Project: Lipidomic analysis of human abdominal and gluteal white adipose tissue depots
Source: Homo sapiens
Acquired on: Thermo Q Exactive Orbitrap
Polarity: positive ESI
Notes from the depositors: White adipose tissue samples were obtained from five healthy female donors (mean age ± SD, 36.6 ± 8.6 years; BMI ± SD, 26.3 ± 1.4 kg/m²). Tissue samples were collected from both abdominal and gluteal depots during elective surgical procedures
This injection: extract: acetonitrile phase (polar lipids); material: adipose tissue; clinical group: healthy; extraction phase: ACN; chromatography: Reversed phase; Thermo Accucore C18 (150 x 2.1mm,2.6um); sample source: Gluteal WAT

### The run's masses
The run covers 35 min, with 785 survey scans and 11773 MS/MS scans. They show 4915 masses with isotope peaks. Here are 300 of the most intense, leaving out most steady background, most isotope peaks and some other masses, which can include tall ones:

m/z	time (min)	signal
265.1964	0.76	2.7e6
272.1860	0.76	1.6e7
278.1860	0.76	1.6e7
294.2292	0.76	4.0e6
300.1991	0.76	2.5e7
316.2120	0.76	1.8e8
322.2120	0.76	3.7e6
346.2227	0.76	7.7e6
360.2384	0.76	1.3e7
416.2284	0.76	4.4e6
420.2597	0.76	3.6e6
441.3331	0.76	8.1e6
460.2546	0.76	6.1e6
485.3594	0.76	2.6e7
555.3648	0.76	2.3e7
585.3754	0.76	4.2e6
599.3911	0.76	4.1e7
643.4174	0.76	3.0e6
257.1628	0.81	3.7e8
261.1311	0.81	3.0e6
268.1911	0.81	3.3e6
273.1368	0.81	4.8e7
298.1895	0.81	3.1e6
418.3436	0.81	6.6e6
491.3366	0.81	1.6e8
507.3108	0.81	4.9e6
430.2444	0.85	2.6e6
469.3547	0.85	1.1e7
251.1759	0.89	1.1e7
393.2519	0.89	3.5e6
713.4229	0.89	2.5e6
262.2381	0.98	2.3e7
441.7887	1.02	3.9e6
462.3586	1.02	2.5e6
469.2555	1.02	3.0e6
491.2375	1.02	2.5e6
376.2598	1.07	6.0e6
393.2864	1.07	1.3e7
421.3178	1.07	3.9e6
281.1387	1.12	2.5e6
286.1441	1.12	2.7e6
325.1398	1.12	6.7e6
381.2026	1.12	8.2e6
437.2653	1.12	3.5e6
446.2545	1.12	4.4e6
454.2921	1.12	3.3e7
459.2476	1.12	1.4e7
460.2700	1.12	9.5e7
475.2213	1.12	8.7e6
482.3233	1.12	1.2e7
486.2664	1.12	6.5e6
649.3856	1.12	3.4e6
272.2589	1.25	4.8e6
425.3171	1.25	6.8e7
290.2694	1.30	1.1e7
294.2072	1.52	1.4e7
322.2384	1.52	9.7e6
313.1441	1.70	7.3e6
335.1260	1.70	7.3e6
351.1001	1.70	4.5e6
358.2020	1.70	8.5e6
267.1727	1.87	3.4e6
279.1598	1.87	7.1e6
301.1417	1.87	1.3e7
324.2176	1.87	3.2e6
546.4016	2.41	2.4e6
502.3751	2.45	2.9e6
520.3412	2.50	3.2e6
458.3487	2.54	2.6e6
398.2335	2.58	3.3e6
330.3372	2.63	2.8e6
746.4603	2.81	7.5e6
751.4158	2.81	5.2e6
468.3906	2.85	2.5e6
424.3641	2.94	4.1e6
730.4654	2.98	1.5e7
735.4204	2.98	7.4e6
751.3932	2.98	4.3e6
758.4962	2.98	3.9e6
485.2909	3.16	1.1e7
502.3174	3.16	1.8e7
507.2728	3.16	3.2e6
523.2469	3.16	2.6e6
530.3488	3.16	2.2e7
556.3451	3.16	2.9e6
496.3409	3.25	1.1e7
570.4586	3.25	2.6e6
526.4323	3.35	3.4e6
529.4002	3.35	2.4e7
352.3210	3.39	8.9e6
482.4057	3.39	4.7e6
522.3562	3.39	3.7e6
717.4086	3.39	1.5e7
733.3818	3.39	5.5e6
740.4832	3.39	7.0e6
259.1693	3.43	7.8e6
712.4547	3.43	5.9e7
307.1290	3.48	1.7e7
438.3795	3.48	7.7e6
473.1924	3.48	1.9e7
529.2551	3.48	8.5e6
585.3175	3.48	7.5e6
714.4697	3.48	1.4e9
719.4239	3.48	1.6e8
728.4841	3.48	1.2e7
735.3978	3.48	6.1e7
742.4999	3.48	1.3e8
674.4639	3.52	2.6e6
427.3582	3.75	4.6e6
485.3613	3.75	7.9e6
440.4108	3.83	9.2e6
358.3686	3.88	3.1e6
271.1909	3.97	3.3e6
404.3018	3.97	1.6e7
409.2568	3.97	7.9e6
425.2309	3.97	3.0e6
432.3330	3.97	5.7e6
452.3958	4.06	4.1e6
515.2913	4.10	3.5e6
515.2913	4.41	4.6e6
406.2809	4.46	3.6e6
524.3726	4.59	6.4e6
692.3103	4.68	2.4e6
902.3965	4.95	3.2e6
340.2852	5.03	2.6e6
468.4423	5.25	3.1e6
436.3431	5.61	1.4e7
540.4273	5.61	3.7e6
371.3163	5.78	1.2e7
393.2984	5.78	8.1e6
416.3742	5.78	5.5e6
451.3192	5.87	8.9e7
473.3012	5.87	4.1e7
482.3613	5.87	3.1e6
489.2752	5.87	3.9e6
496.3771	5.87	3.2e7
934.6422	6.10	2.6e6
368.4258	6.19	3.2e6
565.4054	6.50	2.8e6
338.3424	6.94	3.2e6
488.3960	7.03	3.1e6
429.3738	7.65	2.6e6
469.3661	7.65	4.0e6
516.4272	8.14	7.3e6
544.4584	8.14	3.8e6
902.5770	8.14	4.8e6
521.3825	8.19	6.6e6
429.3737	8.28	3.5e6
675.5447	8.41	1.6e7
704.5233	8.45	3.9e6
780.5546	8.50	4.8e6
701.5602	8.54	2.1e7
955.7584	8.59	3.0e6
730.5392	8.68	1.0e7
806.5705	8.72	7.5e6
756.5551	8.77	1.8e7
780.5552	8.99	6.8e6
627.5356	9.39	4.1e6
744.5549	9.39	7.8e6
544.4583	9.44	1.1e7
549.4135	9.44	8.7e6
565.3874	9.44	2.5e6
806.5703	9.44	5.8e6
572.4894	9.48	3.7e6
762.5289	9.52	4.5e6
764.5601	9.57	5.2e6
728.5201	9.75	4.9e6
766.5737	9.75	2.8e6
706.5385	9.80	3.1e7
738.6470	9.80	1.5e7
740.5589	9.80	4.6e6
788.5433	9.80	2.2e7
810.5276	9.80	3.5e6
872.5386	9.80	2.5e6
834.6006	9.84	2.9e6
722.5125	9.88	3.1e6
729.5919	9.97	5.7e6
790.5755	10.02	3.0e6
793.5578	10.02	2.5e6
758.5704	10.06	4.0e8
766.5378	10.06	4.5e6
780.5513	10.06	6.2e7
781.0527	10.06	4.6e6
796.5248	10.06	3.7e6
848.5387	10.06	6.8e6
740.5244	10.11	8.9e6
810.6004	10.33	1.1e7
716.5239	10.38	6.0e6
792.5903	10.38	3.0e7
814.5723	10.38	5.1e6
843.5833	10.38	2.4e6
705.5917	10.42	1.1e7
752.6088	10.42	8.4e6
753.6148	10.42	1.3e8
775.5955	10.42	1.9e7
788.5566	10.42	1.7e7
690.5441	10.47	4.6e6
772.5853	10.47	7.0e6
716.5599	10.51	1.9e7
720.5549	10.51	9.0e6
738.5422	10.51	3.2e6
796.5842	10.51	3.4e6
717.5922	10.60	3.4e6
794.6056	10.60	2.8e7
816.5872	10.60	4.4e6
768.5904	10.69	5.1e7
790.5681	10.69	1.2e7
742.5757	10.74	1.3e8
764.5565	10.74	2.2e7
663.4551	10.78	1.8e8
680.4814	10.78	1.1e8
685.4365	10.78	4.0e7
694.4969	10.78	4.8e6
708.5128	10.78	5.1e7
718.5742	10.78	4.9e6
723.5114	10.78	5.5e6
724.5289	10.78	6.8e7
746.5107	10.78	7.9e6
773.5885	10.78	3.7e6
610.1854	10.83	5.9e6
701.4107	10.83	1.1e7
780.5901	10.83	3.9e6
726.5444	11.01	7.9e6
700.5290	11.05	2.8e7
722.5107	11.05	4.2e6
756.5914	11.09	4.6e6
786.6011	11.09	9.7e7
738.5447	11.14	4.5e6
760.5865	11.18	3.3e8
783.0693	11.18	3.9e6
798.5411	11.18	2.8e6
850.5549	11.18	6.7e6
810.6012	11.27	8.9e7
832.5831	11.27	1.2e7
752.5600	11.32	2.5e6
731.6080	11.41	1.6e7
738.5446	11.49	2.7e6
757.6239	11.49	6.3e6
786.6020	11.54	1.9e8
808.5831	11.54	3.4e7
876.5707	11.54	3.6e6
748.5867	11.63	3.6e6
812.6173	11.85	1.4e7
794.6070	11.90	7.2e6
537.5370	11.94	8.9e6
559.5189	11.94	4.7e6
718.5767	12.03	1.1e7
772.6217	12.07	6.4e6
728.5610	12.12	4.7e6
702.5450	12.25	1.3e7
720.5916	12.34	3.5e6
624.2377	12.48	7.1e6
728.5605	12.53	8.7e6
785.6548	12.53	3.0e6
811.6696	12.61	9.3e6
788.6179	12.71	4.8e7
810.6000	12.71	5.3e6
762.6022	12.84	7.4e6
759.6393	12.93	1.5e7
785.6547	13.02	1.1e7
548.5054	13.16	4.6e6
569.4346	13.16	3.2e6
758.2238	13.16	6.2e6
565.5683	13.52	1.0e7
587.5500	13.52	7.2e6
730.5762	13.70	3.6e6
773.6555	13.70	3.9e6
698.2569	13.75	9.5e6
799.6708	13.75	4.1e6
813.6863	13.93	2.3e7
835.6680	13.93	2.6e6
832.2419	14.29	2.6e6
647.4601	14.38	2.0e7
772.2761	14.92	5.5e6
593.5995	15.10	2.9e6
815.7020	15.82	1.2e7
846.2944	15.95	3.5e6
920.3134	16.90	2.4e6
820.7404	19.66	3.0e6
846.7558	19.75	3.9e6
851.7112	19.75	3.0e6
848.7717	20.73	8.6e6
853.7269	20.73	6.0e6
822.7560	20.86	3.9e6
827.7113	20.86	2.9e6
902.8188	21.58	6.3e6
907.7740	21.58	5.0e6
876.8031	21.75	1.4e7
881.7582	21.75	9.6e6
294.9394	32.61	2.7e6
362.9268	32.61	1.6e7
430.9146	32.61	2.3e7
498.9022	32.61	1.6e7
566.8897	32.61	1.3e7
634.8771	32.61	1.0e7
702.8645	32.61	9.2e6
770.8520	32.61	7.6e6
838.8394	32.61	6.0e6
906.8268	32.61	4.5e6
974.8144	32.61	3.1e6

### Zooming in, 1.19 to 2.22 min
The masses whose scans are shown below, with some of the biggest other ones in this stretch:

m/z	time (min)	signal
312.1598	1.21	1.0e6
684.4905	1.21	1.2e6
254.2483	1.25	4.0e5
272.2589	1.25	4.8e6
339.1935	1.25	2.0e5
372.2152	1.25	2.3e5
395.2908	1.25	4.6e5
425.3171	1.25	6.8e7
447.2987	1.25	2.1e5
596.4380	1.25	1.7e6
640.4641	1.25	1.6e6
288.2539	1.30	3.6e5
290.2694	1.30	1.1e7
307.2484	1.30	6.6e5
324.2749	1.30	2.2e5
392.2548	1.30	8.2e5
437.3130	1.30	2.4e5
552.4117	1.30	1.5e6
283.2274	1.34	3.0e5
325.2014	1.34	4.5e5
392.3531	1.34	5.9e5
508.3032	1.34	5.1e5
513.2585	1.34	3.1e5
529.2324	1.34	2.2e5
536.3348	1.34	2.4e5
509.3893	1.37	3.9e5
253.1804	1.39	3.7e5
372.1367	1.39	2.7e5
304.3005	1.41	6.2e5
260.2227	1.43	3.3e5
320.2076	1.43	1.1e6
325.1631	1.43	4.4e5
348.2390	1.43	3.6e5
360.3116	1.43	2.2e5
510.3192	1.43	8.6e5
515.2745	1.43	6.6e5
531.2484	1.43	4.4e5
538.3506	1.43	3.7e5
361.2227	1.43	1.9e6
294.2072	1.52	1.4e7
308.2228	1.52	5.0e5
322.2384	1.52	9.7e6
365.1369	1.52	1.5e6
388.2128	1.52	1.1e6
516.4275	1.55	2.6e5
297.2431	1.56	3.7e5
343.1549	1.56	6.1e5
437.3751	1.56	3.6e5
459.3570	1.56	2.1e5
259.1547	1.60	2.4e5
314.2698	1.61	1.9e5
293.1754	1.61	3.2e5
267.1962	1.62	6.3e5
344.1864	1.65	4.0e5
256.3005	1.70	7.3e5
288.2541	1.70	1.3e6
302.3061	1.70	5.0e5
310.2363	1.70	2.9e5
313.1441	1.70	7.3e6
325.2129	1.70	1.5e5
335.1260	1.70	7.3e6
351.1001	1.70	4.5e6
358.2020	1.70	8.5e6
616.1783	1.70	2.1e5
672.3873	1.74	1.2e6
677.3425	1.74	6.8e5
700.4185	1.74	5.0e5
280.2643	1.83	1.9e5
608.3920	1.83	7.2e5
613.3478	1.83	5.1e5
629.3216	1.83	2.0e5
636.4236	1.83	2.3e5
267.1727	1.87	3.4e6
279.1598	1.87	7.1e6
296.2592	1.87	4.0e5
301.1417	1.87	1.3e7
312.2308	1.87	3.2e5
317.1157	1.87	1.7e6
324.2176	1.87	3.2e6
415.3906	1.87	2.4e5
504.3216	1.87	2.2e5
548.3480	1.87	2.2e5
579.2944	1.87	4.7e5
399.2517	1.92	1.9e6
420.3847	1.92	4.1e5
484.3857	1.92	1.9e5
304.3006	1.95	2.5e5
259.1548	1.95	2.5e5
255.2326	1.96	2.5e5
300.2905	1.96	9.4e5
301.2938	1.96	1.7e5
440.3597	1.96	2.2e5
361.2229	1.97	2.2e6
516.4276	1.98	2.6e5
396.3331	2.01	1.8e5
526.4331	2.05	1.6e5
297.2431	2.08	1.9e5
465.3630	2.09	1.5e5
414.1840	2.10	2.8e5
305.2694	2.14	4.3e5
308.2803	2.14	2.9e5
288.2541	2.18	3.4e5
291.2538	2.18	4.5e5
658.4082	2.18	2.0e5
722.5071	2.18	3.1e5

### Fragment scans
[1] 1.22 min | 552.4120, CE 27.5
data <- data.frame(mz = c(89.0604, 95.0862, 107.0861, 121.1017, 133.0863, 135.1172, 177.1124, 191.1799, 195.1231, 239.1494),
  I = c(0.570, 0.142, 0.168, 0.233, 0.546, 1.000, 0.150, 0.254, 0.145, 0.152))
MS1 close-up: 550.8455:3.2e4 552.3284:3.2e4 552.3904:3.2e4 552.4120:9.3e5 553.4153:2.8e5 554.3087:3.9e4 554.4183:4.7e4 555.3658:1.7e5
Best ion formula, uncertain: C28H58NO9+. Estimated probability 0.64.
Annotated peaks:
- 89.0604 = C4H9O2+
- 95.0862 = C7H11+
- 107.0861 = C8H11+
- 121.1017 = C9H13+
- 133.0863 = C6H13O3+
- 135.1172 = C10H15+
- 177.1124 = C8H17O4+
- 191.1799 = C14H23+
- 195.1231 = C8H19O5+
- 239.1494 = C10H23O6+

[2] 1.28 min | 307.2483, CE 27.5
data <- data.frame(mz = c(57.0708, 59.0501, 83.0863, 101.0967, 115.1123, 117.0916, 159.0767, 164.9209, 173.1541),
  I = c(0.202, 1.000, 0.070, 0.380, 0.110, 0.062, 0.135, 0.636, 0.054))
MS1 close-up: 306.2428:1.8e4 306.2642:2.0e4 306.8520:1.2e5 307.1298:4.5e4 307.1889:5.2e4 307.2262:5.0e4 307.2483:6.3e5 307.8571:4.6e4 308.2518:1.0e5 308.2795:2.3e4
Ion C16H35O5+, likely [M+H]+ of C16H34O5; structure open. Estimated probability 0.98. Class: Organooxygen compounds.
Annotated peaks:
- 57.0708 = C4H9+
- 59.0501 = C3H7O+
- 83.0863 = C6H11+
- 101.0967 = C6H13O+
- 115.1123 = C7H15O+
- 117.0916 = C6H13O2+
- 173.1541 = C10H21O2+
Possible structures for C16H34O5 [M+H]+ (probability):
- 16% CCCCOCC(C)OCC(C)OCC(C)OCC(C)O
- 15% 3-[3-[3-(3-butoxypropoxy)propoxy]propoxy]propan-1-ol, CCCCOCCCOCCCOCCCOCCCO
- 4% 2-[2-[2-(2-butoxypropoxy)propoxy]propoxy]propan-1-ol, CCCCOC(C)COC(C)COC(C)COC(C)CO
- 65% none of these

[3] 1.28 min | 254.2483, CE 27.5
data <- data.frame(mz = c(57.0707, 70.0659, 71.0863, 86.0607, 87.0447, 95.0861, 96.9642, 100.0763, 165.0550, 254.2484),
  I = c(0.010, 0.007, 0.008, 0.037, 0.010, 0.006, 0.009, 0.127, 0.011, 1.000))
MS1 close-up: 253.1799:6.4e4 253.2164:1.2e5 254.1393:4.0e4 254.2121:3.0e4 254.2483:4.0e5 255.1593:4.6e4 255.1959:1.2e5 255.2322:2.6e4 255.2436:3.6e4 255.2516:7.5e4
Composition C16H32NO+; not identified further. Estimated probability 0.99.
Annotated peaks:
- 57.0707 = C4H9+
- 70.0659 = C4H8N+
- 71.0863 = C5H11+
- 86.0607 = C4H8NO+
- 95.0861 = C7H11+
- 100.0763 = C5H10NO+
- 254.2484 = precursor

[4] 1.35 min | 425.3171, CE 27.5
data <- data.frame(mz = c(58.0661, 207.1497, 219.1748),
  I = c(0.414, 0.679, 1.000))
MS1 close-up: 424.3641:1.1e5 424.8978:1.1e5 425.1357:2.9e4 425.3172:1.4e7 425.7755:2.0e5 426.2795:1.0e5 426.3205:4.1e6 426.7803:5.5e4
Composition C27H41N2O2+; not identified further. Estimated probability 0.99.
Annotated peaks:
- 58.0661 = C3H8N+
- 207.1497 = C12H19N2O+
- 219.1748 = C15H23O+
Possible structures for C27H40N2O2 [M+H]+ (probability):
- 12% CCN(CC(=O)Nc1c(C)cccc1C)Cc1cc(C(C)(C)C)c(O)c(C(C)(C)C)c1 (in silico)
- 88% none of these

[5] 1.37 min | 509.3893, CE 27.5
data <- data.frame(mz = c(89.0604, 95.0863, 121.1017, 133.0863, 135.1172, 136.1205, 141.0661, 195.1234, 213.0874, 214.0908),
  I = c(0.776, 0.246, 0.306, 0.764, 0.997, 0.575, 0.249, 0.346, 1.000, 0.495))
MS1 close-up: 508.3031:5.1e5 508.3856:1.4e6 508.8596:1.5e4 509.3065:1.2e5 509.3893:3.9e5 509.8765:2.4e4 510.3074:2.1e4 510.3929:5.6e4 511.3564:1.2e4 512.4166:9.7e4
Ion C26H54NO8+, likely [M+NH4]+ of C26H50O8; structure open. What was isolated is the M+1 isotope of that ion. Estimated probability 0.72.

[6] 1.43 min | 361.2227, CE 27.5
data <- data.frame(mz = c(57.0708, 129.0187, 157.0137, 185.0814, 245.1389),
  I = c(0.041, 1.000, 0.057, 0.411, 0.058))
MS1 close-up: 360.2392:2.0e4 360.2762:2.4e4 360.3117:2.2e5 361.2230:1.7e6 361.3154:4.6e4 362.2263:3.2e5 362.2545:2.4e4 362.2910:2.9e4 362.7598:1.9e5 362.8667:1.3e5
Putatively Tributyl citrate (C18H32O7, [M+H]+): CCCCOC(=O)CC(O)(CC(=O)OCCCC)C(=O)OCCCC A positional isomer or stereoisomer could give the same spectrum. Class: Carboxylic acids and derivatives.
Annotated peaks:
- 57.0708 = C4H9+ (*CCCC)
- 129.0187 = C5H5O4+
- 157.0137 = C6H5O5+
- 185.0814 = C9H13O4+

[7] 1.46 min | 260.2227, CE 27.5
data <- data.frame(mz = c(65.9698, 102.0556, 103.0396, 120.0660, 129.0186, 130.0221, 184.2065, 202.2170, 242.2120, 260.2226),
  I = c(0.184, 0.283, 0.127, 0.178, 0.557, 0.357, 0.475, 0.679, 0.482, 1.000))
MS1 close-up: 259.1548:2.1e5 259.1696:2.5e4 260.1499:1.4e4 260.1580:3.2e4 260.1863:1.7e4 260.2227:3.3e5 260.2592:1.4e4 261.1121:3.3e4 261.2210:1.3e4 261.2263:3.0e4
Ion C14H30NO3+, likely [M+H]+ of C14H29NO3; structure open. Estimated probability 0.91.
Annotated peaks:
- 102.0556 = C4H8NO2+
- 103.0396 = C4H7O3+
- 120.0660 = C4H10NO3+
- 184.2065 = C12H26N+ (loss of C2H4O3)
- 202.2170 = C12H28NO+ (loss of C2H2O2)
- 242.2120 = C14H28NO2+ (loss of H2O)
- 260.2226 = precursor
Possible structures for C14H29NO3 [M+H]+ (probability):
- 17% CCCCCCCCCCN(CCO)C(=O)CO (in silico)
- 83% none of these

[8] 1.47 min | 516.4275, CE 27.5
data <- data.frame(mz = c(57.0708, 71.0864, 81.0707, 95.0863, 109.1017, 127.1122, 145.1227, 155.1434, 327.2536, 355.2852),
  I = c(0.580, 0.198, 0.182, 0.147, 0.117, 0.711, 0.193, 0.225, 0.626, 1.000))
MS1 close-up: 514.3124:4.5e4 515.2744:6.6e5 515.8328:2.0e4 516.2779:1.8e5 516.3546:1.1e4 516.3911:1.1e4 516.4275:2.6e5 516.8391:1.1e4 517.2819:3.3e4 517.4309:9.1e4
Ion C29H58NO6+, likely [M+NH4]+ of C29H54O6; structure open. Estimated probability 0.98. Class: Glycerolipids.
Annotated peaks:
- 57.0708 = C4H9+
- 71.0864 = C5H11+
- 81.0707 = C6H9+
- 95.0863 = C7H11+
- 109.1017 = C8H13+
- 127.1122 = C8H15O+
- 145.1227 = C8H17O2+
- 155.1434 = C10H19O+
- 327.2536 = C19H35O4+
- 355.2852 = C21H39O4+

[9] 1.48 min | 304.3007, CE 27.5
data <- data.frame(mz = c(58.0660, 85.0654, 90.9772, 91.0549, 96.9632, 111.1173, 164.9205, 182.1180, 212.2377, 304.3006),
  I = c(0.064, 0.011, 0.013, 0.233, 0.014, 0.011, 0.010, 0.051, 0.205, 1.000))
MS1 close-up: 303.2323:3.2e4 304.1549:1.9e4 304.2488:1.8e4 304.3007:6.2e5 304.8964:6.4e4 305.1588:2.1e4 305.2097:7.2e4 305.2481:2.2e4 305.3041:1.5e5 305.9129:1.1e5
[M]+ of C21H38N: Benzododecinium, CCCCCCCCCCCC[N+](C)(C)Cc1ccccc1, or an isomer much like it. Estimated probability 0.98. Class: Benzene and substituted derivatives.
Annotated peaks:
- 58.0660 = C3H8N+
- 91.0549 = C7H7+
- 111.1173 = C8H15+
- 212.2377 = C14H30N+ (loss of C7H8)
- 304.3006 = precursor

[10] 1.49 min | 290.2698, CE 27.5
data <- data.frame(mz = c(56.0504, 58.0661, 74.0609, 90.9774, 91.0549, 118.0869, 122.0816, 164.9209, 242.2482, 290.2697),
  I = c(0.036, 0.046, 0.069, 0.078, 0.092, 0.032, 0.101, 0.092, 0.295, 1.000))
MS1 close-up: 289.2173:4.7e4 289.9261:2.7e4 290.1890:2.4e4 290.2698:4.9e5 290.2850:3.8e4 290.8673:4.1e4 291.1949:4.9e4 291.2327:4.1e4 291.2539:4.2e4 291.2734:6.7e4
Composition C16H36NO3+; not identified further. Estimated probability 0.96. Class: Organonitrogen compounds.
Annotated peaks:
- 56.0504 = C3H6N+
- 58.0661 = C3H8N+
- 74.0609 = C3H8NO+
- 91.0549 = C7H7+
- 118.0869 = C5H12NO2+
- 122.0816 = C4H12NO3+
- 242.2482 = C15H32NO+ (loss of CH4O2)
- 290.2697 = precursor

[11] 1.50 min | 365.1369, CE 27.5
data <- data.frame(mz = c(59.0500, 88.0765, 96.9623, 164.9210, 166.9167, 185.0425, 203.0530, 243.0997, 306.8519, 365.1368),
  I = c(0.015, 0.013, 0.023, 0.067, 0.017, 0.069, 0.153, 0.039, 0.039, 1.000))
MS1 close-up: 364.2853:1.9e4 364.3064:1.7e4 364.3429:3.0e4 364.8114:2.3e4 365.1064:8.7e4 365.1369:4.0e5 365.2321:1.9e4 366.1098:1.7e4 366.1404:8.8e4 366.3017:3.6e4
Best ion formula, uncertain: C20H22NaO5+. Another ion of the same compound would help confirm this.

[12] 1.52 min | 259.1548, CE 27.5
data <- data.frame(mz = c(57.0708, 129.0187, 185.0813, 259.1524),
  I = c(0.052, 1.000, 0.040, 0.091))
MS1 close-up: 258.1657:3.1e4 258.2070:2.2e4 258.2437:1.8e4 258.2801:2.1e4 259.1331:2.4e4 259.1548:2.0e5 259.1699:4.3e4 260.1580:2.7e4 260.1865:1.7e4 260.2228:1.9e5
Ion C13H23O5+, likely [M+H]+ of C13H22O5; structure open. Estimated probability 0.97. Class: Keto acids and derivatives.
Annotated peaks:
- 57.0708 = C4H9+
- 129.0187 = C5H5O4+
- 185.0813 = C9H13O4+ (loss of C4H10O)
- 259.1524 = precursor
Possible structures for C13H22O5 [M+H]+ (probability):
- 9% bis(2-methylpropyl) 3-oxopentanedioate, CC(C)COC(=O)CC(=O)CC(=O)OCC(C)C
- 8% dibutyl 3-oxopentanedioate, CCCCOC(=O)CC(=O)CC(=O)OCCCC
- 6% dibutyl 2-acetylpropanedioate, CCCCOC(=O)C(C(C)=O)C(=O)OCCCC
- 5% bis(2-methylpropyl) 2-acetylpropanedioate, CC(=O)C(C(=O)OCC(C)C)C(=O)OCC(C)C
- 72% none of these

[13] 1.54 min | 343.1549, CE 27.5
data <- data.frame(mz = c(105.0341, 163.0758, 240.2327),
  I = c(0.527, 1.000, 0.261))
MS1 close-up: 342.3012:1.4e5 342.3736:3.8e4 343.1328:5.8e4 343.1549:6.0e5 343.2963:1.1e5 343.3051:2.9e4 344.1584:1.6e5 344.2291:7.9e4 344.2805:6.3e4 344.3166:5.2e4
Composition C20H23O5+; not identified further. Estimated probability 1.00. Class: Benzene and substituted derivatives.
Annotated peaks:
- 105.0341 = C7H5O+
- 163.0758 = C10H11O2+

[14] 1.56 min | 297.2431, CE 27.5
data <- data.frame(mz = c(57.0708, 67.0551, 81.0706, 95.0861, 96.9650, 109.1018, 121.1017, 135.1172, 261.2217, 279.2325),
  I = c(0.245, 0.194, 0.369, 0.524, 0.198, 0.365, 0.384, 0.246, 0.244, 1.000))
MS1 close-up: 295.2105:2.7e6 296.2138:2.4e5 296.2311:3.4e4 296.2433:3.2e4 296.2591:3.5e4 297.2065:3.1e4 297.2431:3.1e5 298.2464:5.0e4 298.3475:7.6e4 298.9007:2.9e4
Composition C18H33O3+; not identified further. Estimated probability 1.00.
Annotated peaks:
- 57.0708 = C4H9+
- 67.0551 = C5H7+
- 81.0706 = C6H9+
- 95.0861 = C7H11+
- 109.1018 = C8H13+
- 121.1017 = C9H13+
- 135.1172 = C10H15+
- 261.2217 = C18H29O+ (loss of 2 H2O)
- 279.2325 = C18H31O2+ (loss of H2O)

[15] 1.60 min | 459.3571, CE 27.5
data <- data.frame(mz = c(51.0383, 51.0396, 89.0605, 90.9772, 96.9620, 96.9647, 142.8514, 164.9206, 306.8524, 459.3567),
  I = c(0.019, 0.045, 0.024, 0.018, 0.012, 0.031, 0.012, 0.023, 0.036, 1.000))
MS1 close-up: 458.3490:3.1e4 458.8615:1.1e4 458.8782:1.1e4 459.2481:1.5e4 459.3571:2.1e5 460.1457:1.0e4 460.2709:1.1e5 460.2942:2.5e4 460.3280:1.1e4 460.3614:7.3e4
Fragments with one fitting formula: 89.0605 C4H9O2+. Possible markers: 89.0605 (polyethylene glycol unit).

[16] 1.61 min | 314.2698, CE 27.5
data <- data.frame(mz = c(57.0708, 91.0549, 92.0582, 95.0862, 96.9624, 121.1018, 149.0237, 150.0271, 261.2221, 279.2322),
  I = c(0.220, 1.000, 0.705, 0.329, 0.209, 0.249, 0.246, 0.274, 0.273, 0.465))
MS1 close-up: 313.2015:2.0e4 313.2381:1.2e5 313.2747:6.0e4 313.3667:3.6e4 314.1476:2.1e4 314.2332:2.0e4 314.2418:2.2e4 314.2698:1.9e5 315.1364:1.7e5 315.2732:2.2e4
Composition C18H36NO3+; not identified further. Estimated probability 1.00.
Annotated peaks:
- 57.0708 = C4H9+
- 91.0549 = C7H7+
- 95.0862 = C7H11+
- 121.1018 = C9H13+
- 261.2221 = C18H29O+ (loss of 2 H2O + NH3)
- 279.2322 = C18H31O2+ (loss of H2O + NH3)

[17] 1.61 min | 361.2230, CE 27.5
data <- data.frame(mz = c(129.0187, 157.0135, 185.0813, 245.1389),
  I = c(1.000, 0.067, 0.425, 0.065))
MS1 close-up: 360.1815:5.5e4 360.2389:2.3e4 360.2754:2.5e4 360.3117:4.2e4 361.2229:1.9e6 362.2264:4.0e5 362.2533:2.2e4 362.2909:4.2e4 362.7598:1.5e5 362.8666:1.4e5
C18H32O7, seen as [M+H]+. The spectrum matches Tributyl citrate, CCCCOC(=O)CC(O)(CC(=O)OCCCC)C(=O)OCCCC (MSI level 2). Class: Carboxylic acids and derivatives.
Annotated peaks:
- 129.0187 = C5H5O4+
- 157.0135 = C6H5O5+
- 185.0813 = C9H13O4+

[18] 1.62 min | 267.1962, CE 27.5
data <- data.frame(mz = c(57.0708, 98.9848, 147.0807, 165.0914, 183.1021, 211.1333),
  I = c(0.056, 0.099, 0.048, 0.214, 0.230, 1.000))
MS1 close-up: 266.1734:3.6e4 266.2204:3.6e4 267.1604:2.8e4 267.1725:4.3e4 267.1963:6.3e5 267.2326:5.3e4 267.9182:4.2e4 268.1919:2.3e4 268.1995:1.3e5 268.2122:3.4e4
Composition C16H27O3+; not identified further. Estimated probability 0.99.
Annotated peaks:
- 57.0708 = C4H9+
- 165.0914 = C10H13O2+
- 183.1021 = C10H15O3+ (loss of C6H12)
- 211.1333 = C12H19O3+ (loss of C4H8)

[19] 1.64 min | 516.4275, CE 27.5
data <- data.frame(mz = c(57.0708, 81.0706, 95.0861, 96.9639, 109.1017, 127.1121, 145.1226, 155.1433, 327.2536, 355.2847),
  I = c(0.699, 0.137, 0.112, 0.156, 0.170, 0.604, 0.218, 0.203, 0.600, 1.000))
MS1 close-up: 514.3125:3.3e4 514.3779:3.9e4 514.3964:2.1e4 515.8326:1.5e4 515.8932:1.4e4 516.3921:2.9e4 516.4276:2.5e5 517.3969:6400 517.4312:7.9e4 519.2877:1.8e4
Ion C29H58NO6+, likely [M+NH4]+ of C29H54O6; structure open. Estimated probability 0.99. Class: Glycerolipids.
Annotated peaks:
- 57.0708 = C4H9+
- 81.0706 = C6H9+
- 95.0861 = C7H11+
- 109.1017 = C8H13+
- 127.1121 = C8H15O+
- 145.1226 = C8H17O2+
- 155.1433 = C10H19O+
- 327.2536 = C19H35O4+
- 355.2847 = C21H39O4+

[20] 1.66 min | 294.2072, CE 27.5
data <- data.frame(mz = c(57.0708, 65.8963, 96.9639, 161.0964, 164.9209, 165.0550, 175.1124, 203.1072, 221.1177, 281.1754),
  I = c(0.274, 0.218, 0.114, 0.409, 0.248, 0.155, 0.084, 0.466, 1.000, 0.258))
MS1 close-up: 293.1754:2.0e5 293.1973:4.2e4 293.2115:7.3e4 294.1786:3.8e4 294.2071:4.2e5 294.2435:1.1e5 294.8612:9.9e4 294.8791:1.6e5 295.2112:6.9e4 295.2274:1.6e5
Composition C17H28NO3+; not identified further. Estimated probability 1.00.
Annotated peaks:
- 57.0708 = C4H9+
- 161.0964 = C11H13O+
- 165.0550 = C9H9O3+
- 175.1124 = C12H15O+
- 221.1177 = C13H17O3+ (loss of C4H11N)

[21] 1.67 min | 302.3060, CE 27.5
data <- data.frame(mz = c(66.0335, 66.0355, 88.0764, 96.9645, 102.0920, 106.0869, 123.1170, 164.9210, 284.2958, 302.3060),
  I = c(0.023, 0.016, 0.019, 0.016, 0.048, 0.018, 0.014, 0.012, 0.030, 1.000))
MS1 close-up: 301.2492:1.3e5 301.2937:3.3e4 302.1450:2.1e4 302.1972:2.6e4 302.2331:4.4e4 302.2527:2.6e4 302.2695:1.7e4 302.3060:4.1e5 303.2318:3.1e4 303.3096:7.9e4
Composition C18H40NO2+; not identified further. Estimated probability 1.00.
Annotated peaks:
- 88.0764 = C4H10NO+
- 102.0920 = C5H12NO+
- 106.0869 = C4H12NO2+
- 123.1170 = C9H15+
- 284.2958 = C18H38NO+ (loss of H2O)
- 302.3060 = precursor

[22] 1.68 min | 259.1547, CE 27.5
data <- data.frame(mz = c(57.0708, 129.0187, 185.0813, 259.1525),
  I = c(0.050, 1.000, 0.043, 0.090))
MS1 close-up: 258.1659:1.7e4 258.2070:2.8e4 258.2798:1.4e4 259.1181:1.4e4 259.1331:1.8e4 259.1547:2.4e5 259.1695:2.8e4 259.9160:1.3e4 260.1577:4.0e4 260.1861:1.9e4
Ion C13H23O5+, likely [M+H]+ of C13H22O5; structure open. Estimated probability 0.97. Class: Keto acids and derivatives.
Annotated peaks:
- 57.0708 = C4H9+
- 129.0187 = C5H5O4+
- 185.0813 = C9H13O4+ (loss of C4H10O)
- 259.1525 = precursor
Possible structures for C13H22O5 [M+H]+ (probability):
- 9% bis(2-methylpropyl) 3-oxopentanedioate, CC(C)COC(=O)CC(=O)CC(=O)OCC(C)C
- 8% dibutyl 3-oxopentanedioate, CCCCOC(=O)CC(=O)CC(=O)OCCCC
- 6% dibutyl 2-acetylpropanedioate, CCCCOC(=O)C(C(C)=O)C(=O)OCCCC
- 5% bis(2-methylpropyl) 2-acetylpropanedioate, CC(=O)C(C(=O)OCC(C)C)C(=O)OCC(C)C
- 72% none of these

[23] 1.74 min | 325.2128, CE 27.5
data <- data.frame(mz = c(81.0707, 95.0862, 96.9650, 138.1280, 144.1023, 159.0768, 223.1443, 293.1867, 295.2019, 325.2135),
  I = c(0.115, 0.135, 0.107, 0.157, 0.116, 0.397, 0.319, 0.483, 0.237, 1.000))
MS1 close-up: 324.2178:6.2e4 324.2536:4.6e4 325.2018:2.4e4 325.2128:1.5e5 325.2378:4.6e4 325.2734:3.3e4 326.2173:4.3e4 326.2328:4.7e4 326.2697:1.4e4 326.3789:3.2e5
Losses from the precursor: CH2O to 295.2019, CH4O to 293.1867. Candidate ion formulas, none certain: C17H29N2O4+ 0.63. Under C17H29N2O4+: assigned ions: 295.2019 C16H27N2O3+, 293.1867 C16H25N2O3+, 223.1443 C12H19N2O2+, 159.0768 C6H11N2O3+, 144.1023 C7H14NO2+, 138.1280 C9H16N+, 95.0862 C7H11+, 81.0707 C6H9+.

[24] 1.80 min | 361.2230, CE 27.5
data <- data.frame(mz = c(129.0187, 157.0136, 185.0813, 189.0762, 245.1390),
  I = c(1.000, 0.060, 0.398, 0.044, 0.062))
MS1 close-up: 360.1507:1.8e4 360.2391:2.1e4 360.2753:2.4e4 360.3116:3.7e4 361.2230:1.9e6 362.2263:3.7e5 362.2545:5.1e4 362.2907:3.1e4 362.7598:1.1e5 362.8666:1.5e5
C18H32O7, seen as [M+H]+. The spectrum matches Tributyl citrate, CCCCOC(=O)CC(O)(CC(=O)OCCCC)C(=O)OCCCC (MSI level 2). No standard was run, so an isomer is possible. Compound class: Organic acids and derivatives > Carboxylic acids and derivatives.
Annotated peaks:
- 129.0187 = C5H5O4+
- 157.0136 = C6H5O5+
- 185.0813 = C9H13O4+

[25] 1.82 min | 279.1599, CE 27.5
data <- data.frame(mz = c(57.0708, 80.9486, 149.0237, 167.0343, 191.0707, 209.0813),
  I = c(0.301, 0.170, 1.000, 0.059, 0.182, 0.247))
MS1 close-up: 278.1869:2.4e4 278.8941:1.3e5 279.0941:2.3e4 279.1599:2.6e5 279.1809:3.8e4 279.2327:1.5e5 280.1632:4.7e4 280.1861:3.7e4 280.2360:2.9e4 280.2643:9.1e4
Ion C16H23O4+, likely [M+H]+ of C16H22O4; structure open. Estimated probability 0.96. Class: Benzene and substituted derivatives.
Annotated peaks:
- 57.0708 = C4H9+
- 149.0237 = C8H5O3+
- 167.0343 = C8H7O4+
- 191.0707 = C11H11O3+ (loss of C5H12O)
- 209.0813 = C11H13O4+ (loss of C5H10)
Possible structures for C16H22O4 [M+H]+ (probability):
- 6% 2-O-pentan-2-yl 1-O-propyl benzene-1,2-dicarboxylate, CCCOC(=O)c1ccccc1C(=O)OC(C)CCC
- 4% Dibutyl phthalate, CCCCOC(=O)c1ccccc1C(=O)OCCCC
- 3% Diisobutyl phthalate, CC(C)COC(=O)c1ccccc1C(=O)OCC(C)C
- 87% none of these

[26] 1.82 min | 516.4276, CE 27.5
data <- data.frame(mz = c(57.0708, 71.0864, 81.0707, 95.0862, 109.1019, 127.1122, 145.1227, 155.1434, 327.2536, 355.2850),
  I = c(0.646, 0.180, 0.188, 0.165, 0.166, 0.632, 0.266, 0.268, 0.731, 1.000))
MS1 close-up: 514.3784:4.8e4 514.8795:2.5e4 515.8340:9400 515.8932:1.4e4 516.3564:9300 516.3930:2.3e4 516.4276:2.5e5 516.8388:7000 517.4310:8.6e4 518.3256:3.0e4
Ion C29H58NO6+, likely [M+NH4]+ of C29H54O6; structure open. Estimated probability 0.99. Class: Glycerolipids.
Annotated peaks:
- 57.0708 = C4H9+
- 71.0864 = C5H11+
- 81.0707 = C6H9+
- 95.0862 = C7H11+
- 109.1019 = C8H13+
- 127.1122 = C8H15O+
- 145.1227 = C8H17O2+
- 155.1434 = C10H19O+
- 327.2536 = C19H35O4+
- 355.2850 = C21H39O4+

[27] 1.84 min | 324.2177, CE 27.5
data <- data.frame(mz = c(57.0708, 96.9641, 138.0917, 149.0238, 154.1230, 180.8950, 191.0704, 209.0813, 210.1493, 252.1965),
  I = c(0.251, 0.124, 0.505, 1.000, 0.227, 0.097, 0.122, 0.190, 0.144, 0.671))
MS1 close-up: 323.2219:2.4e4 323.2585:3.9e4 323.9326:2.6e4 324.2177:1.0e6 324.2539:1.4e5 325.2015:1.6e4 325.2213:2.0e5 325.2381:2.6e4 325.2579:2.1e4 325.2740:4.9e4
Composition C18H30NO4+; not identified further. Estimated probability 1.00.
Annotated peaks:
- 57.0708 = C4H9+
- 138.0917 = C8H12NO+
- 149.0238 = C8H5O3+
- 154.1230 = C9H16NO+
- 209.0813 = C11H13O4+
- 210.1493 = C12H20NO2+
- 252.1965 = C15H26NO2+ (loss of C3H4O2)
Possible structures for C18H26O4 [M+NH4]+ (probability):
- 14% Dipentyl phthalate, CCCCCOC(=O)c1ccccc1C(=O)OCCCCC
- 86% none of these

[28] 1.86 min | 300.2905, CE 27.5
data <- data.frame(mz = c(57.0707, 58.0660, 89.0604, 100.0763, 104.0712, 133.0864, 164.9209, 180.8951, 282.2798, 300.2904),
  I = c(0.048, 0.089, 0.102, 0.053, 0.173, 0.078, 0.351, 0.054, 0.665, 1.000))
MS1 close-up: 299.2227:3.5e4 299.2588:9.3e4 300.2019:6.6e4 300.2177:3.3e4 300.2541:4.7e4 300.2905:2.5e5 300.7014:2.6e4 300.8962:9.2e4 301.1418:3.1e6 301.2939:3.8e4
Composition C18H38NO2+; not identified further. Estimated probability 0.99.
Annotated peaks:
- 57.0707 = C4H9+
- 58.0660 = C3H8N+
- 100.0763 = C5H10NO+
- 104.0712 = C4H10NO2+
- 282.2798 = C18H36NO+ (loss of H2O)
- 300.2904 = precursor
Possible structures for C18H37NO2 [M+H]+ (probability):
- 9% 3-dehydro-sphinganine, CCCCCCCCCCCCCCCC(=O)C(N)CO
- 91% none of these

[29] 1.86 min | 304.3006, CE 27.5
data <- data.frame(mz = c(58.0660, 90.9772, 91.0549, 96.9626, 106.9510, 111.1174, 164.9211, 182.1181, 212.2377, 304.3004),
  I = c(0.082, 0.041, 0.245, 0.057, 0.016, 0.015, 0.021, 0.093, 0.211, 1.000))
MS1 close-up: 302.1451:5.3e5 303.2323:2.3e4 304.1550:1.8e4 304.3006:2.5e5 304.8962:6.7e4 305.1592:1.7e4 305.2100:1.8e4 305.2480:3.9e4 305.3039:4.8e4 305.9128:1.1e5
[M]+ of C21H38N: Benzododecinium, CCCCCCCCCCCC[N+](C)(C)Cc1ccccc1, or an isomer much like it. Estimated probability 0.97. Class: Benzene and substituted derivatives.
Annotated peaks:
- 58.0660 = C3H8N+
- 91.0549 = C7H7+
- 111.1174 = C8H15+
- 212.2377 = C14H30N+ (loss of C7H8)
- 304.3004 = precursor

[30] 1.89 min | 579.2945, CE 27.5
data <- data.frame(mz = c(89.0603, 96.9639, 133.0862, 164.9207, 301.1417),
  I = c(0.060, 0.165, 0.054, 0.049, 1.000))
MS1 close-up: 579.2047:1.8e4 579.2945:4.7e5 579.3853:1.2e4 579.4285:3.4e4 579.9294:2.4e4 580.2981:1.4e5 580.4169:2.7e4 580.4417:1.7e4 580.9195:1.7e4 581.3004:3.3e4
Elutes with scan 25, and together they fit one molecule, C16H22O4, as [M+H]+ there and [2M+Na]+ here. That would make the ion C32H44NaO8+.
Annotated peaks:
- 301.1417 = C16H22NaO4+

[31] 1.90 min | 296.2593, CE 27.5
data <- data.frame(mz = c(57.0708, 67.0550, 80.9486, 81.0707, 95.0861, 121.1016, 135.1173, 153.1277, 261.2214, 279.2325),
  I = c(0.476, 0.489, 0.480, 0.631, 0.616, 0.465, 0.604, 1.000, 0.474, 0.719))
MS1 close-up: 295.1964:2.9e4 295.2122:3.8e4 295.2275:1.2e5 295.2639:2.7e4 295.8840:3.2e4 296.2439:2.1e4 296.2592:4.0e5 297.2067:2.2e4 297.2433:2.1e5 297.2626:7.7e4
Composition C18H34NO2+; not identified further. Estimated probability 0.97.
Annotated peaks:
- 57.0708 = C4H9+
- 67.0550 = C5H7+
- 81.0707 = C6H9+
- 95.0861 = C7H11+
- 121.1016 = C9H13+
- 135.1173 = C10H15+
- 153.1277 = C10H17O+
- 261.2214 = C18H29O+ (loss of H2O + NH3)
- 279.2325 = C18H31O2+ (loss of NH3)

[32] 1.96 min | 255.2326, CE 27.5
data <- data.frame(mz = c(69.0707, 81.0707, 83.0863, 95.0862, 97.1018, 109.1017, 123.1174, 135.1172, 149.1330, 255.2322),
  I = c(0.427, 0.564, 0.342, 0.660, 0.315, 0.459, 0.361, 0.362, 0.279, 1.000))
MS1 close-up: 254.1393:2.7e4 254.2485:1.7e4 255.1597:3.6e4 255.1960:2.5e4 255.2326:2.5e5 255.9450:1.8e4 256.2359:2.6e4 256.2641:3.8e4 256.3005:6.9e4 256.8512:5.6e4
Composition C16H31O2+; not identified further. Estimated probability 1.00.
Annotated peaks:
- 69.0707 = C5H9+
- 81.0707 = C6H9+
- 83.0863 = C6H11+
- 95.0862 = C7H11+
- 97.1018 = C7H13+
- 109.1017 = C8H13+
- 123.1174 = C9H15+
- 135.1172 = C10H15+
- 255.2322 = precursor

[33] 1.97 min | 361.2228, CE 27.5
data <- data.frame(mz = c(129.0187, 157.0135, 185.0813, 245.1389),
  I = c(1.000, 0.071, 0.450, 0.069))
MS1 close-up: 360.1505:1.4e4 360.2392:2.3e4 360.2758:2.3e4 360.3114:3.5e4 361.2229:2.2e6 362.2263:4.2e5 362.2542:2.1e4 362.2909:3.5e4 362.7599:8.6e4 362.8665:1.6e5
[M+H]+, C18H32O7, CCCCOC(=O)CC(O)(CC(=O)OCCCC)C(=O)OCCCC, Tributyl citrate [level 2] A positional isomer or stereoisomer could give the same spectrum. Belongs to Organic acids and derivatives / Carboxylic acids and derivatives.
Annotated peaks:
- 129.0187 = C5H5O4+
- 157.0135 = C6H5O5+
- 185.0813 = C9H13O4+

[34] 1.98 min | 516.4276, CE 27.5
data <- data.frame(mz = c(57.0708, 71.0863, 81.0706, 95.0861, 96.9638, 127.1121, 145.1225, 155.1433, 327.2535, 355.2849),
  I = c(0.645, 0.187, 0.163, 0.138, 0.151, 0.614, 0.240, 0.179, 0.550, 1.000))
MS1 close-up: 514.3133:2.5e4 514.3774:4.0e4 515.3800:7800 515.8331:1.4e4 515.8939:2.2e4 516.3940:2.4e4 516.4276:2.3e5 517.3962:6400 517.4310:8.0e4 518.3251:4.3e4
Ion C29H58NO6+, likely [M+NH4]+ of C29H54O6; structure open. Estimated probability 0.98. Class: Glycerolipids.
Annotated peaks:
- 57.0708 = C4H9+
- 71.0863 = C5H11+
- 81.0706 = C6H9+
- 95.0861 = C7H11+
- 127.1121 = C8H15O+
- 145.1225 = C8H17O2+
- 155.1433 = C10H19O+
- 327.2535 = C19H35O4+
- 355.2849 = C21H39O4+

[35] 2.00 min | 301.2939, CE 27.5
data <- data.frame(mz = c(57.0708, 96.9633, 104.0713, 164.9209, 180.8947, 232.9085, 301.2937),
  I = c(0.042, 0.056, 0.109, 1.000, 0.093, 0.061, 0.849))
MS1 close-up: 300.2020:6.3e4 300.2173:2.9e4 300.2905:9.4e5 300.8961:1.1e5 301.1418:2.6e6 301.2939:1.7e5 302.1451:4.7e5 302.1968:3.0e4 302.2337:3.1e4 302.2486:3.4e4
Composition C18H38NO2+; not identified further. What was isolated is the M+1 isotope of that ion. The spectrum may be mixed.

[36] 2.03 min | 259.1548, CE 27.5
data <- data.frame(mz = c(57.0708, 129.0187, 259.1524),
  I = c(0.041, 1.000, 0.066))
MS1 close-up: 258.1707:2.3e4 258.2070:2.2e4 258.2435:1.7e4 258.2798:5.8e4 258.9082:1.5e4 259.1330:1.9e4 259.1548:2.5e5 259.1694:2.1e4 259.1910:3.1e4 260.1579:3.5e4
Ion C13H23O5+, likely [M+H]+ of C13H22O5; structure open. Estimated probability 0.97. Class: Keto acids and derivatives.
Annotated peaks:
- 57.0708 = C4H9+
- 129.0187 = C5H5O4+
- 259.1524 = precursor
Possible structures for C13H22O5 [M+H]+ (probability):
- 9% bis(2-methylpropyl) 3-oxopentanedioate, CC(C)COC(=O)CC(=O)CC(=O)OCC(C)C
- 8% dibutyl 3-oxopentanedioate, CCCCOC(=O)CC(=O)CC(=O)OCCCC
- 6% dibutyl 2-acetylpropanedioate, CCCCOC(=O)C(C(C)=O)C(=O)OCCCC
- 5% bis(2-methylpropyl) 2-acetylpropanedioate, CC(=O)C(C(=O)OCC(C)C)C(=O)OCC(C)C
- 72% none of these

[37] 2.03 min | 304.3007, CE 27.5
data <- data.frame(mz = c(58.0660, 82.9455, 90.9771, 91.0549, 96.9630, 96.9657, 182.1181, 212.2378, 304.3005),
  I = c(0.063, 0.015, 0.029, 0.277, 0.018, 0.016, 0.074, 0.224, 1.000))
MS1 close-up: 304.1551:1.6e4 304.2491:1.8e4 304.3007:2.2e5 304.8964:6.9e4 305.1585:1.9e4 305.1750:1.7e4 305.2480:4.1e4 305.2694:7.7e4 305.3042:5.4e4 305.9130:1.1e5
[M]+ of C21H38N: Benzododecinium, CCCCCCCCCCCC[N+](C)(C)Cc1ccccc1, or an isomer much like it. Estimated probability 0.98. Class: Benzene and substituted derivatives.
Annotated peaks:
- 58.0660 = C3H8N+
- 91.0549 = C7H7+
- 212.2378 = C14H30N+ (loss of C7H8)
- 304.3005 = precursor

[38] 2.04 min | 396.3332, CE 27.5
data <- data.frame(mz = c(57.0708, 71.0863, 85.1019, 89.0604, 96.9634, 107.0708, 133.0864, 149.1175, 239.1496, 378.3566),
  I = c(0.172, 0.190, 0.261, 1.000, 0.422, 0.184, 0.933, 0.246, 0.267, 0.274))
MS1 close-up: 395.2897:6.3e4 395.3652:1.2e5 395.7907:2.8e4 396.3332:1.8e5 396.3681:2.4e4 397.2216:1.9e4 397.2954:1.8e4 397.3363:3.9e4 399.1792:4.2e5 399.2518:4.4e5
Ion C20H46NO6+, likely [M+NH4]+ of C20H42O6; structure open. Estimated probability 0.93. Class: Organooxygen compounds.
Annotated peaks:
- 57.0708 = C4H9+
- 71.0863 = C5H11+
- 85.1019 = C6H13+
- 89.0604 = C4H9O2+
- 107.0708 = C4H11O3+
- 133.0864 = C6H13O3+
- 149.1175 = C7H17O3+
- 239.1496 = C10H23O6+
Possible structures for C20H42O6 [M+NH4]+ (probability):
- 35% 2-[2-[2-[2-(2-decoxyethoxy)ethoxy]ethoxy]ethoxy]ethanol, CCCCCCCCCCOCCOCCOCCOCCOCCO
- 10% CCCCCCCCC(C)OCCOCCOCCOCCOCCO
- 55% none of these

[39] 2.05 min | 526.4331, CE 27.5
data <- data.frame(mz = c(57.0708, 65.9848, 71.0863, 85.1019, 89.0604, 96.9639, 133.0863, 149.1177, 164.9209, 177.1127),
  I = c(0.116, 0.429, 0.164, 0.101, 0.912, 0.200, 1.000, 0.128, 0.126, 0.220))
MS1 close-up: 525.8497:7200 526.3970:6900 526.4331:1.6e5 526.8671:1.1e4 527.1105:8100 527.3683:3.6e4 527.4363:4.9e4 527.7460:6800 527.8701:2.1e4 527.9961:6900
Ion C27H60NO8+, likely [M+NH4]+ of C27H56O8; structure open. Estimated probability 0.92. Class: Organooxygen compounds.
Annotated peaks:
- 57.0708 = C4H9+
- 71.0863 = C5H11+
- 85.1019 = C6H13+
- 149.1177 = C7H17O3+
Possible structures for C27H56O8 [M+NH4]+ (probability):
- 30% CCCCCCCCCCCCCOCCOCCOCCOCCOCCOCCOCCO
- 7% CC(C)CCCCCCCCCCOCCOCCOCCOCCOCCOCCOCCO
- 63% none of these

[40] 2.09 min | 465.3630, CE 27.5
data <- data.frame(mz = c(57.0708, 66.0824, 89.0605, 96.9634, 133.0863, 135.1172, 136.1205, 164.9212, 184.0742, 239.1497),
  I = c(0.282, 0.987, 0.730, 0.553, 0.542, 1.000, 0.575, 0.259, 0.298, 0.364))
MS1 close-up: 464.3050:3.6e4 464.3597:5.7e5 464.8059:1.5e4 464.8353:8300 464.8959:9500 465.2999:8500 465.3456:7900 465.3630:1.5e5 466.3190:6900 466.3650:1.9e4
Fragments with one fitting formula: 135.1172 C10H15+, 133.0863 C6H13O3+, 89.0605 C4H9O2+. Possible markers: 133.0863 (polyethylene glycol unit), 89.0605 (polyethylene glycol unit).

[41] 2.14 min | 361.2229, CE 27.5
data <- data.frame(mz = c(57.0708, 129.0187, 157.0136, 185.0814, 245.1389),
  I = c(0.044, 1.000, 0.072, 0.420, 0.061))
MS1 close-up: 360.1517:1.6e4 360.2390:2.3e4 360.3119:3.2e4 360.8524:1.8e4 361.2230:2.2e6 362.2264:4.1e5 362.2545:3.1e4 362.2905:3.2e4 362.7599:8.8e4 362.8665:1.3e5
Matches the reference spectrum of Tributyl citrate. Formula C18H32O7, ion [M+H]+, structure CCCCOC(=O)CC(O)(CC(=O)OCCCC)C(=O)OCCCC. Compound class: Carboxylic acids and derivatives.
Annotated peaks:
- 57.0708 = C4H9+ (*CCCC)
- 129.0187 = C5H5O4+
- 157.0136 = C6H5O5+
- 185.0814 = C9H13O4+

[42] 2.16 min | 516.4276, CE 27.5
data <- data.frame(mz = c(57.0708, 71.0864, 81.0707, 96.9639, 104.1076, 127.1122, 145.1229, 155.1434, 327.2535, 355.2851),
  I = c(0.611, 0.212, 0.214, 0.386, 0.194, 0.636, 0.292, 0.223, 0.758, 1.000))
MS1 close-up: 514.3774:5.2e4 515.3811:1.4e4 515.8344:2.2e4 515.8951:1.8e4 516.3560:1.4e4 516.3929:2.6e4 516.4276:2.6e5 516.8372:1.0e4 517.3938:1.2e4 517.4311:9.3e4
Ion C29H58NO6+, likely [M+NH4]+ of C29H54O6; structure open. Estimated probability 0.98. Class: Glycerolipids.
Annotated peaks:
- 57.0708 = C4H9+
- 71.0864 = C5H11+
- 81.0707 = C6H9+
- 127.1122 = C8H15O+
- 145.1229 = C8H17O2+
- 155.1434 = C10H19O+
- 327.2535 = C19H35O4+
- 355.2851 = C21H39O4+

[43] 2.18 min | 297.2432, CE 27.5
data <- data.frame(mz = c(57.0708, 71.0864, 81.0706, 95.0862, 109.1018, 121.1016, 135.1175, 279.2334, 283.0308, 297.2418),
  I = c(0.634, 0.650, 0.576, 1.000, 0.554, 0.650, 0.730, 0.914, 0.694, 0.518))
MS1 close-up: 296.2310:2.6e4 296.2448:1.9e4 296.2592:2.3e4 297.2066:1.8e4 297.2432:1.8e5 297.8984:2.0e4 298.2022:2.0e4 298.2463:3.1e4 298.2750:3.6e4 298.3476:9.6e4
Composition C18H33O3+; not identified further. Estimated probability 1.00.
Annotated peaks:
- 57.0708 = C4H9+
- 71.0864 = C5H11+
- 81.0706 = C6H9+
- 95.0862 = C7H11+
- 109.1018 = C8H13+
- 121.1016 = C9H13+
- 135.1175 = C10H15+
- 279.2334 = C18H31O2+ (loss of H2O)
- 297.2418 = precursor

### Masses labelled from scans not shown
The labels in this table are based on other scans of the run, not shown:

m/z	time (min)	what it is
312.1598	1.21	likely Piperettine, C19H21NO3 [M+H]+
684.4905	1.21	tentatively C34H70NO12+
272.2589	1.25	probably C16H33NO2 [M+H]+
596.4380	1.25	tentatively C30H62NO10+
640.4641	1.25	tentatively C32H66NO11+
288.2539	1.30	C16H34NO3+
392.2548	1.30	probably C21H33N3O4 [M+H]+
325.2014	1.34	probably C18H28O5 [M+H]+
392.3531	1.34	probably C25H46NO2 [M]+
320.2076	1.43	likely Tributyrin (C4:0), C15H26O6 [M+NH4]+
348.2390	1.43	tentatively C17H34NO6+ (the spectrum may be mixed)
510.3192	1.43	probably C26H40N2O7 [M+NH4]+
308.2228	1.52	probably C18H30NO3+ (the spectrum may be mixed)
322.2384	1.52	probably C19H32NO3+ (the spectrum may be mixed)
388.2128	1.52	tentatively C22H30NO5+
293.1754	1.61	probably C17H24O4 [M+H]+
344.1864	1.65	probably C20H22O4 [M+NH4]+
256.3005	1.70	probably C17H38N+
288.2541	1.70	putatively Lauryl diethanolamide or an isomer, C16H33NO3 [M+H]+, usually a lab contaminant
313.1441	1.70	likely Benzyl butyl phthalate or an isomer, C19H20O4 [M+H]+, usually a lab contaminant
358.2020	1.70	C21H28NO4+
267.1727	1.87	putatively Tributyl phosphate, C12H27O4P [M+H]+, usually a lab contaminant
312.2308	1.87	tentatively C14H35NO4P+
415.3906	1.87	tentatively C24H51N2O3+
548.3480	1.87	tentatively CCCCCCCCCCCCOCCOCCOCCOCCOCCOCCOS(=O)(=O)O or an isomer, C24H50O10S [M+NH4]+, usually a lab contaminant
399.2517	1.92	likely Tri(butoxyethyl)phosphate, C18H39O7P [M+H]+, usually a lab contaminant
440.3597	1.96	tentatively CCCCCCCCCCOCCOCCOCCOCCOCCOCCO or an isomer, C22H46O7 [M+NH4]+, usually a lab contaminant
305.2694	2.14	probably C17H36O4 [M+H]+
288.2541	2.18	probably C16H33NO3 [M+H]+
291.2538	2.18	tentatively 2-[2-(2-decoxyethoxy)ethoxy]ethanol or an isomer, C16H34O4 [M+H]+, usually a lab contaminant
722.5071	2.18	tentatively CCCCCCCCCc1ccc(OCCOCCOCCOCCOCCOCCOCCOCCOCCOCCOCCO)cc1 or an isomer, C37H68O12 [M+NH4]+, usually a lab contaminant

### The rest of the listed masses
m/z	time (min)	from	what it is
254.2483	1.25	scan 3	C16H32NO+
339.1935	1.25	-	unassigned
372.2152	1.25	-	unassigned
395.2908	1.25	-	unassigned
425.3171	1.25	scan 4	C27H41N2O2+
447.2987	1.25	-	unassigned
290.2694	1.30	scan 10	C16H36NO3+
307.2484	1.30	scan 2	probably C16H34O5 [M+H]+
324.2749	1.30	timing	probably [M+NH4]+ of the molecule that gives 307.2484 (C16H34O5)
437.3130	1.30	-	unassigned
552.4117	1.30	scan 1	tentatively C28H58NO9+
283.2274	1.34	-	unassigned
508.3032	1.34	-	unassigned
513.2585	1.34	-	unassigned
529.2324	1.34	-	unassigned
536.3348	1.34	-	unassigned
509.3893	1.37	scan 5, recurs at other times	perhaps an isotope peak of C26H54NO8+ (perhaps background, or a peak's tail)
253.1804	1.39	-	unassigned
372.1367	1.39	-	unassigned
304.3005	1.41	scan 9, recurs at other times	Benzododecinium or an isomer, C21H38N [M]+, usually a lab contaminant (perhaps background, or a peak's tail)
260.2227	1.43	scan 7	probably C14H29NO3 [M+H]+
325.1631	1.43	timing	probably [M+Na]+ of the molecule that gives 320.2076 (likely Tributyrin (C4:0))
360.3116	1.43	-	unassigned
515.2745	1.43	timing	probably [M+Na]+ of the molecule that gives 510.3192 (C26H40N2O7)
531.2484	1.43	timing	probably [M+K]+ of the molecule that gives 510.3192 (C26H40N2O7)
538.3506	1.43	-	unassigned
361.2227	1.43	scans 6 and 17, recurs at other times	putatively Tributyl citrate, C18H32O7 [M+H]+, usually a lab contaminant (perhaps background, or a peak's tail)
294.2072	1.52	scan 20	C17H28NO3+
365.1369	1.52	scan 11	tentatively C20H22NaO5+
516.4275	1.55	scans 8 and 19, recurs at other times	probably C29H54O6 [M+NH4]+ (perhaps background, or a peak's tail)
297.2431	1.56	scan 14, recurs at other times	C18H33O3+ (perhaps background, or a peak's tail)
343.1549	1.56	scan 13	C20H23O5+
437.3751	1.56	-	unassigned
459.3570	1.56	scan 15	unassigned
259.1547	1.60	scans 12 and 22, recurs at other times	probably C13H22O5 [M+H]+ (perhaps background, or a peak's tail)
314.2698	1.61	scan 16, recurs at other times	C18H36NO3+ (perhaps background, or a peak's tail)
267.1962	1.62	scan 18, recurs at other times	C16H27O3+ (perhaps background, or a peak's tail)
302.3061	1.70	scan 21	C18H40NO2+
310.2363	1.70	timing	probably [M+Na]+ of the molecule that gives 288.2541 (putatively Lauryl diethanolamide or an isomer), usually a lab contaminant
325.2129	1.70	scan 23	unassigned
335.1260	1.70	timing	probably [M+Na]+ of the molecule that gives 313.1441 (likely Benzyl butyl phthalate or an isomer), usually a lab contaminant
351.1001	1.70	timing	probably [M+K]+ of the molecule that gives 313.1441 (likely Benzyl butyl phthalate or an isomer), usually a lab contaminant
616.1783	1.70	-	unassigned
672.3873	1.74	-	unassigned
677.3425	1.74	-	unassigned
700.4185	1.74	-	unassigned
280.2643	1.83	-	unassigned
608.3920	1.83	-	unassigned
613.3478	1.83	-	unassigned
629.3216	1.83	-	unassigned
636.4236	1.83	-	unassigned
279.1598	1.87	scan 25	probably C16H22O4 [M+H]+
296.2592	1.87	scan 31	C18H34NO2+
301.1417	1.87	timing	probably [M+Na]+ of the molecule that gives 279.1598 (C16H22O4)
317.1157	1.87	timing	probably [M+K]+ of the molecule that gives 279.1598 (C16H22O4)
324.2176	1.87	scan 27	C18H30NO4+
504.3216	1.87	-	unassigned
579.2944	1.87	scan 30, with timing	probably [2M+Na]+ of the molecule that gives 279.1598 (C16H22O4)
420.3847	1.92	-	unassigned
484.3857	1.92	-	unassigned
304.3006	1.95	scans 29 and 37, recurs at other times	Benzododecinium or an isomer, C21H38N [M]+, usually a lab contaminant (perhaps background, or a peak's tail)
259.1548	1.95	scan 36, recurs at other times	probably C13H22O5 [M+H]+ (perhaps background, or a peak's tail)
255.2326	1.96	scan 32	C16H31O2+
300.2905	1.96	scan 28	C18H38NO2+
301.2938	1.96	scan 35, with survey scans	probably an isotope peak of 300.2905
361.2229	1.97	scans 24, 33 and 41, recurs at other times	putatively Tributyl citrate, C18H32O7 [M+H]+, usually a lab contaminant (perhaps background, or a peak's tail)
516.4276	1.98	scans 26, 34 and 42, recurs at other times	probably C29H54O6 [M+NH4]+ (perhaps background, or a peak's tail)
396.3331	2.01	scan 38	probably C20H42O6 [M+NH4]+
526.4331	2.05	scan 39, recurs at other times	probably C27H56O8 [M+NH4]+ (perhaps background, or a peak's tail)
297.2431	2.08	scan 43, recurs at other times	C18H33O3+ (perhaps background, or a peak's tail)
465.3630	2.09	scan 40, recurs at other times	unassigned (perhaps background, or a peak's tail)
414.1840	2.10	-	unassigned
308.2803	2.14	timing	probably [M+NH4]+ of the molecule that gives 291.2538 (tentatively 2-[2-(2-decoxyethoxy)ethoxy]ethanol or an isomer), usually a lab contaminant
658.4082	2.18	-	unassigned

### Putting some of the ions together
- At 1.30 min, 2 masses probably come from one molecule, C16H34O5: 307.2484 [M+H]+ and 324.2749 [M+NH4]+.
- At 1.43 min, 2 masses probably come from one molecule, likely Tributyrin (C4:0) (C15H26O6): 320.2076 [M+NH4]+ and 325.1631 [M+Na]+.
- At 1.43 min, 3 masses probably come from one molecule, C26H40N2O7: 510.3192 [M+NH4]+, 515.2745 [M+Na]+ and 531.2484 [M+K]+.
- At 1.70 min, 3 masses probably come from one molecule, likely Benzyl butyl phthalate or an isomer (C19H20O4), usually a lab contaminant: 313.1441 [M+H]+, 335.1260 [M+Na]+ and 351.1001 [M+K]+.
- At 1.70 min, 2 masses probably come from one molecule, putatively Lauryl diethanolamide or an isomer (C16H33NO3), usually a lab contaminant: 288.2541 [M+H]+ and 310.2363 [M+Na]+.
- At 1.87 min, 4 masses probably come from one molecule, C16H22O4: 279.1598 [M+H]+, 301.1417 [M+Na]+, 317.1157 [M+K]+ and 579.2944 [2M+Na]+.
- At 2.18 min, 2 masses probably come from one molecule, tentatively 2-[2-(2-decoxyethoxy)ethoxy]ethanol or an isomer (C16H34O4), usually a lab contaminant: 291.2538 [M+H]+ and 308.2803 [M+NH4]+.